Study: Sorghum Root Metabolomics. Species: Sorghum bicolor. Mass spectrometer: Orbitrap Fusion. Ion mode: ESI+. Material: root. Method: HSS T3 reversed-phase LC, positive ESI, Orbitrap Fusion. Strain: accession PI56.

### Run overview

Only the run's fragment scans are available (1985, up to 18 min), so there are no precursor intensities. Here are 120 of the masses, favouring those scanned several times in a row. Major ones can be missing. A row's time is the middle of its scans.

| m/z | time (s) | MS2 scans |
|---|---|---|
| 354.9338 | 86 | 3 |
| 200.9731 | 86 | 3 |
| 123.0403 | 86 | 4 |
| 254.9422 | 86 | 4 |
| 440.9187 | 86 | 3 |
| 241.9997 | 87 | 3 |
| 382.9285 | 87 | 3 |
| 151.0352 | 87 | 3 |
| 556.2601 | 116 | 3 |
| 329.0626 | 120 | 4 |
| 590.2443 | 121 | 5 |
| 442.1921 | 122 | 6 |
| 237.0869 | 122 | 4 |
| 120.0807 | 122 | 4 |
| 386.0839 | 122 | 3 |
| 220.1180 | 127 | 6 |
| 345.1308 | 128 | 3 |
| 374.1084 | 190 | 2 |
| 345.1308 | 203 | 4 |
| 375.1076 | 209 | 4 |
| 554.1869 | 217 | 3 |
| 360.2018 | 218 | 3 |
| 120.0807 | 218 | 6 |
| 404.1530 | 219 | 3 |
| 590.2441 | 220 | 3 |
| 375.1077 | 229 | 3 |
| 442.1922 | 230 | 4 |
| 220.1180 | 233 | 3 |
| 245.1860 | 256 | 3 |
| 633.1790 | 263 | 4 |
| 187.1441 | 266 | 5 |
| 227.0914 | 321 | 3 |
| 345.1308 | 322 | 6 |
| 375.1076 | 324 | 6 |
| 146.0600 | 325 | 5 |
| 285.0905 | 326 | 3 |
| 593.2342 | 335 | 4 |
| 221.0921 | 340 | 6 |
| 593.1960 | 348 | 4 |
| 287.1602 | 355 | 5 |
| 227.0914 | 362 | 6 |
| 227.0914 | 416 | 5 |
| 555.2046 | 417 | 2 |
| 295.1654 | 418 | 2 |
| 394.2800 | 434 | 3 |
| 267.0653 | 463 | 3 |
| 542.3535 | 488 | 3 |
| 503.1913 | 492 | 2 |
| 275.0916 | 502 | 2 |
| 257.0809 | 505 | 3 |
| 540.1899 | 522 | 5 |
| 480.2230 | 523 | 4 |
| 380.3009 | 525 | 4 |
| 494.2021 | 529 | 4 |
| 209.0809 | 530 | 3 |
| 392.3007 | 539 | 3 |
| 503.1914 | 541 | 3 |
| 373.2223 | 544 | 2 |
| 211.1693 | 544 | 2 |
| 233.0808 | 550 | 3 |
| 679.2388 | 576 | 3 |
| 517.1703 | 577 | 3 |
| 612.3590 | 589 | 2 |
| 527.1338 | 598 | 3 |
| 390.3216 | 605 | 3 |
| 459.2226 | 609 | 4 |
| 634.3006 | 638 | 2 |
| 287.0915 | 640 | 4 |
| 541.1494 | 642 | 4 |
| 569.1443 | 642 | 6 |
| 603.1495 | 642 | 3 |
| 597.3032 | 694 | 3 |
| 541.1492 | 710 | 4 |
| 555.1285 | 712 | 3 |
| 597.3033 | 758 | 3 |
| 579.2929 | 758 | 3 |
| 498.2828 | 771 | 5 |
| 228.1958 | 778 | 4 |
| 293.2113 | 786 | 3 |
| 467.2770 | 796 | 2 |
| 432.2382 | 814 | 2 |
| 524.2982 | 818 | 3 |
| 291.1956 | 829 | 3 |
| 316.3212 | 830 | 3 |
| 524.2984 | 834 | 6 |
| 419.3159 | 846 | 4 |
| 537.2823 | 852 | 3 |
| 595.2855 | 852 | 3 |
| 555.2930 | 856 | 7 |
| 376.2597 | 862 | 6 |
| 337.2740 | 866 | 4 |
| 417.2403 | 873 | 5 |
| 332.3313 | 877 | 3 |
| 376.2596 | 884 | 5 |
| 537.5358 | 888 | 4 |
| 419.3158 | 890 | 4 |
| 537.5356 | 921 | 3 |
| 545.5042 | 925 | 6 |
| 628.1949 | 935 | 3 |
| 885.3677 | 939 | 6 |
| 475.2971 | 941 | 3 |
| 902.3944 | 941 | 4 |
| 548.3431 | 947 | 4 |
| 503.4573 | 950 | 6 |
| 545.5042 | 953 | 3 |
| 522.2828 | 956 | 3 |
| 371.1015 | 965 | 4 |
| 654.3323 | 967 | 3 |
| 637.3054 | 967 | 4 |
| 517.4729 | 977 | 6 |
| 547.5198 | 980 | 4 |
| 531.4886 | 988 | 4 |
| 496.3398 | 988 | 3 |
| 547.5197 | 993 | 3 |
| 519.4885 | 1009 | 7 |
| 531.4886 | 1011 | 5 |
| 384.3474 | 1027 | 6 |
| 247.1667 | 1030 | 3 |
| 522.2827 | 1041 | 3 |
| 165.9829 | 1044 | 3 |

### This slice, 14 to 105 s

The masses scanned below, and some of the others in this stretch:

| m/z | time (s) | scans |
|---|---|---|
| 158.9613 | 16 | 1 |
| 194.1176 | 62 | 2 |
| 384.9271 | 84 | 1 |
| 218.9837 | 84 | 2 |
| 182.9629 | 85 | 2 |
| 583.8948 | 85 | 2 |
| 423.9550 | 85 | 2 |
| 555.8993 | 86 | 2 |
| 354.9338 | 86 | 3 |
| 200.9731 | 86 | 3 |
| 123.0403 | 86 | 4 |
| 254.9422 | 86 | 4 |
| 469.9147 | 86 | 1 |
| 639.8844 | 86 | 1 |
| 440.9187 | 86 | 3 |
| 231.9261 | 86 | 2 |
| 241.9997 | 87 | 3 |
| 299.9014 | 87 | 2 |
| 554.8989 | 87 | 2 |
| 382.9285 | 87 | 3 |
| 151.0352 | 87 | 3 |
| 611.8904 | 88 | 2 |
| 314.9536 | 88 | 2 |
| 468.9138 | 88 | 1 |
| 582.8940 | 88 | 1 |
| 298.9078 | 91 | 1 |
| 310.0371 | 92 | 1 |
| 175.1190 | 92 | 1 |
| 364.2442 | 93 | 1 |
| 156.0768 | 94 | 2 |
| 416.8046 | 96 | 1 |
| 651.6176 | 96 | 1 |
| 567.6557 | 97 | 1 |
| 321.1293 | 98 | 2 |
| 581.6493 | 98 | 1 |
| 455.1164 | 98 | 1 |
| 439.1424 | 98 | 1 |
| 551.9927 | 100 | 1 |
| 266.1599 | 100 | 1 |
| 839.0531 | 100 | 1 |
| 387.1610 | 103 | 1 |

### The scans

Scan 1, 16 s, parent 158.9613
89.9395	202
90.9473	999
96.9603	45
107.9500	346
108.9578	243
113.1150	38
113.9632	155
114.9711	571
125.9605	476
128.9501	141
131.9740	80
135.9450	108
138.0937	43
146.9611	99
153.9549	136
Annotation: Likely salt cluster ion. Confidence 0.80.

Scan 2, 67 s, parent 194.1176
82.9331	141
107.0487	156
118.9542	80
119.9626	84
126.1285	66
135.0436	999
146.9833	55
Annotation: Ion formula C11H16NO2+; adduct and structure open. Confidence 0.98.
Assigned peaks:
  m/z 135.0436 C8H7O2+ (loss of C3H9N)
  m/z 107.0487 C7H7O+ (loss of C4H9NO)

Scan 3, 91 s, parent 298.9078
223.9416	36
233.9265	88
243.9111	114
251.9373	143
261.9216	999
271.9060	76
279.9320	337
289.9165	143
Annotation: Likely inorganic or metal-containing ion. Confidence 0.65.

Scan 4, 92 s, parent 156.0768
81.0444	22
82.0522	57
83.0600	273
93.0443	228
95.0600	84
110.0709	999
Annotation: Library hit: histidine; C6H9N3O2; [M+H]+; C(c1cnc[nH]1)C(N)C(=O)O. Class: Organic acids and derivatives > Carboxylic acids and derivatives.
Assigned peaks:
  m/z 110.0709 C5H8N3+ histidine immonium
  m/z 95.0600 C5H7N2+ (loss of CH3NO2)
  m/z 93.0443 C5H5N2+ (loss of CH5NO2)
  m/z 83.0600 C4H7N2+ (loss of C2H3NO2)

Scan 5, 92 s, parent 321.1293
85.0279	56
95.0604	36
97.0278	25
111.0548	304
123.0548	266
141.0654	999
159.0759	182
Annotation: Likely formula C12H20N2O8 ([M+H]+, ion C12H21N2O8+). Confidence 0.99.
Assigned peaks:
  m/z 159.0759 C6H11N2O3+ (loss of C6H10O5)
  m/z 141.0654 C6H9N2O2+ (loss of C6H12O6)
  m/z 123.0548 C6H7N2O+ (loss of C6H14O7)
  m/z 111.0548 C5H7N2O+
  m/z 85.0279 C4H5O2+

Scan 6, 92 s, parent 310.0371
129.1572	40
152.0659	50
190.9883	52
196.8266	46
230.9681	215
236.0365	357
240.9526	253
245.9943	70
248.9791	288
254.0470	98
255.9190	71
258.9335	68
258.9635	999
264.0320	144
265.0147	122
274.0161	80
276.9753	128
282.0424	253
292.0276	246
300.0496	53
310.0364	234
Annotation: Likely inorganic or metal-containing ion. Confidence 0.80.

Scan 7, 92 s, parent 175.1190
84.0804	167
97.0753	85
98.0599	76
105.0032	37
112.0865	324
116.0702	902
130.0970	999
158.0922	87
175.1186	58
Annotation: Arginine, NC(N)=NCCCC(N)C(=O)O; C6H14N4O2, [M+H]+. No standard was run. Confidence 0.91. Class: Carboxylic acids and derivatives.
Chance of each structure for C6H14N4O2 [M+H]+:
  Arginine, NC(N)=NCCCC(N)C(=O)O: 0.91
  not listed: 0.09
Assigned peaks:
  m/z 175.1186 precursor
  m/z 158.0922 C6H12N3O2+ (loss of NH3)
  m/z 130.0970 C5H12N3O+ (loss of CH3NO)
  m/z 116.0702 C5H10NO2+ (loss of CH5N3)
  m/z 112.0865 C5H10N3+ (loss of CH5NO2)
  m/z 98.0599 C5H8NO+ (loss of CH7N3O)
  m/z 97.0753 C5H9N2+ (loss of CH6N2O2)
  m/z 84.0804 C5H10N+ (loss of CH5N3O2)

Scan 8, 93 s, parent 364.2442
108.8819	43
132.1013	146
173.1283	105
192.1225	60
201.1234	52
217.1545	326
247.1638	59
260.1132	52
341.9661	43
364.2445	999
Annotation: Candidate ion formulas, none certain: C16H34N3O6+ 0.73. The first would be C16H33N3O6 as [M+H]+. If C16H34N3O6+: peaks explained: 247.1638 C11H23N2O4+, 217.1545 C10H21N2O3+, 201.1234 C9H17N2O3+, 192.1225 C8H18NO4+, 173.1283 C8H17N2O2+, 132.1013 C6H14NO2+.

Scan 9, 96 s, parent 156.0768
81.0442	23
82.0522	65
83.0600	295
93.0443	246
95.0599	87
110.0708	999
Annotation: Neutral formula C6H9N3O2 ([M+H]+); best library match histidine, SMILES NC(Cc1cnc[nH]1)C(=O)O. Compound class: Organic acids and derivatives > Carboxylic acids and derivatives.
Assigned peaks:
  m/z 110.0708 C5H8N3+ histidine immonium
  m/z 95.0599 C5H7N2+ (loss of CH3NO2)
  m/z 93.0443 C5H5N2+ (loss of CH5NO2)
  m/z 83.0600 C4H7N2+ (loss of C2H3NO2)

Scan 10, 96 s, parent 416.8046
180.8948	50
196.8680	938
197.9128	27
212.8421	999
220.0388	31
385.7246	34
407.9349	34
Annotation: Likely inorganic or metal-containing ion. Confidence 0.65.

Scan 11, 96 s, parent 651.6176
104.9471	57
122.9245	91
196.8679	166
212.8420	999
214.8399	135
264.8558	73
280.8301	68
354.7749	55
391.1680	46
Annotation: Likely inorganic or metal-containing ion. Confidence 0.80.

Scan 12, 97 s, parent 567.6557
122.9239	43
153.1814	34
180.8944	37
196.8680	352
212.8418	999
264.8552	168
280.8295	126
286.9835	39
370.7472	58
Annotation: Likely inorganic or metal-containing ion. Confidence 0.80.

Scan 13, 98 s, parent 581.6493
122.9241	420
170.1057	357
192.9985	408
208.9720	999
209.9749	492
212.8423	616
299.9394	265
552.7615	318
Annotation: Likely inorganic or metal-containing ion. Confidence 0.65.

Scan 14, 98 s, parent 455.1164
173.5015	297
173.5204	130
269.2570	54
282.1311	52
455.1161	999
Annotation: Ion formula probably C18H24NaO12+. This scan alone may not settle the call.

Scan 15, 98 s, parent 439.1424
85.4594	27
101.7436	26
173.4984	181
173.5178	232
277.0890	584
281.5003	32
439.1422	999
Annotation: Ion formula probably C15H28NaO13+. This scan alone may not settle the call. Confidence 0.82.
Chance of each structure for C15H28O13 [M+Na]+:
  OCC(O)COC1OC(CO)C(OC2OC(CO)C(O)C(O)C2O)C(O)C1O: 0.10
  OCC(O)COC1OC(C(O)CO)C(O)C1OC1OC(CO)C(O)C(O)C1O: 0.05
  2-(D-glucopyranosyloxy)-3-hydroxypropyl D-galactopyranoside, OCC(COC1OC(CO)C(O)C(O)C1O)OC1OC(CO)C(O)C(O)C1O: 0.04
  OCC(O)COC1OC(COC2OC(CO)C(O)C(O)C2O)C(O)C(O)C1O: 0.03
  not listed: 0.78
Assigned peaks:
  m/z 439.1422 precursor
  m/z 277.0890 C9H18NaO8+ (loss of C6H10O5)

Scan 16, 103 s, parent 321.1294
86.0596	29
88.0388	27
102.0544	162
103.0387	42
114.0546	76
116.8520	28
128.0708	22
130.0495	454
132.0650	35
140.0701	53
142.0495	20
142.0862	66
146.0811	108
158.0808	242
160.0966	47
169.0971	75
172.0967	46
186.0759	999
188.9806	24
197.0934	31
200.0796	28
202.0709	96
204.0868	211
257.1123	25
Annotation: Likely formula C12H20N2O8 ([M+H]+, ion C12H21N2O8+). Confidence 0.98. Class: Carboxylic acids and derivatives.
Chance of each structure for C12H20N2O8 [M+H]+:
  3-epi-3-hydroxy-2'-deoxymugineic acid, O=C(O)C(O)CCNC(CCN1CC(O)C1C(=O)O)C(=O)O: 0.15
  not listed: 0.85
Assigned peaks:
  m/z 204.0868 C8H14NO5+ (loss of C4H7NO3)
  m/z 202.0709 C8H12NO5+ (loss of C4H9NO3)
  m/z 186.0759 C8H12NO4+ (loss of C4H9NO4)
  m/z 172.0967 C8H14NO3+ (loss of C4H7NO5)
  m/z 169.0971 C8H13N2O2+ (loss of C4H8O6)
  m/z 160.0966 C7H14NO3+ (loss of C5H7NO5)
  m/z 158.0808 C7H12NO3+ (loss of C5H9NO5)
  m/z 146.0811 C6H12NO3+ (loss of C6H9NO5)
  m/z 142.0862 C7H12NO2+ (loss of C5H9NO6)
  m/z 140.0701 C7H10NO2+ (loss of C5H11NO6)
  m/z 130.0495 C5H8NO3+ (loss of C7H13NO5)
  m/z 114.0546 C5H8NO2+
  m/z 103.0387 C4H7O3+
  m/z 102.0544 C4H8NO2+

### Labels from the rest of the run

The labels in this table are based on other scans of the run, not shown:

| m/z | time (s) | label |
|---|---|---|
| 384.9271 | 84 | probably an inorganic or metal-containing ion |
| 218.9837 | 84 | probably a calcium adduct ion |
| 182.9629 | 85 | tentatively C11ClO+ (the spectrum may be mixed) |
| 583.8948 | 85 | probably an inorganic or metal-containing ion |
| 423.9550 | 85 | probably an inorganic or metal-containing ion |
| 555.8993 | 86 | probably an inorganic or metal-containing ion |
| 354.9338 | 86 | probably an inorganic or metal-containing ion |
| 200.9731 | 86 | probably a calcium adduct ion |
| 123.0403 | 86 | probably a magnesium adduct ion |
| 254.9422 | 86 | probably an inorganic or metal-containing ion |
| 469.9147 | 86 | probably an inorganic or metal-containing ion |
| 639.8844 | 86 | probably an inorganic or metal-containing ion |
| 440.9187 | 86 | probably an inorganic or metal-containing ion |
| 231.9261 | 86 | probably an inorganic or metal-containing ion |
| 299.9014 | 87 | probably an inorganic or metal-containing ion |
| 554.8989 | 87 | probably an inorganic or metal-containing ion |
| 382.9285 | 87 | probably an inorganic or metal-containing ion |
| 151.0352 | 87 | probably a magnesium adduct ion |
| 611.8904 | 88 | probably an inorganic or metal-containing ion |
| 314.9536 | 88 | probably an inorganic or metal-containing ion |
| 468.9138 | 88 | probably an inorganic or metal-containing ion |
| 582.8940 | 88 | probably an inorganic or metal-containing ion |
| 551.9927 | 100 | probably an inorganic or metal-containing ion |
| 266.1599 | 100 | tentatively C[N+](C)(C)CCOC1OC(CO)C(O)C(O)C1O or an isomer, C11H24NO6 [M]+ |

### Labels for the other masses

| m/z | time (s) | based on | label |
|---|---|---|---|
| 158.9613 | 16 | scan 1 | probably a salt cluster ion |
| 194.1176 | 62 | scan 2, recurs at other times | C11H16NO2+ (perhaps background, or a peak's tail) |
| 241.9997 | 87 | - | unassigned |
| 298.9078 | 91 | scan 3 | probably an inorganic or metal-containing ion |
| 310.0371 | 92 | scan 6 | probably an inorganic or metal-containing ion |
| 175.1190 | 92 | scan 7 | Arginine, C6H14N4O2 [M+H]+ |
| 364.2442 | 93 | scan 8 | unassigned |
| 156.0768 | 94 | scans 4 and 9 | putatively histidine, C6H9N3O2 [M+H]+ |
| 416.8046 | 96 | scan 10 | probably an inorganic or metal-containing ion |
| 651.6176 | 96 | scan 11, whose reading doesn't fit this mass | unassigned |
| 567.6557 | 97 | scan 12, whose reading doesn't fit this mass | unassigned |
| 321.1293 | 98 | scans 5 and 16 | probably C12H20N2O8 [M+H]+ |
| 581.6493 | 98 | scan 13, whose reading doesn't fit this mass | unassigned |
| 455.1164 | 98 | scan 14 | tentatively C18H24NaO12+ |
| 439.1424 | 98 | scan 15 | tentatively C15H28NaO13+ |
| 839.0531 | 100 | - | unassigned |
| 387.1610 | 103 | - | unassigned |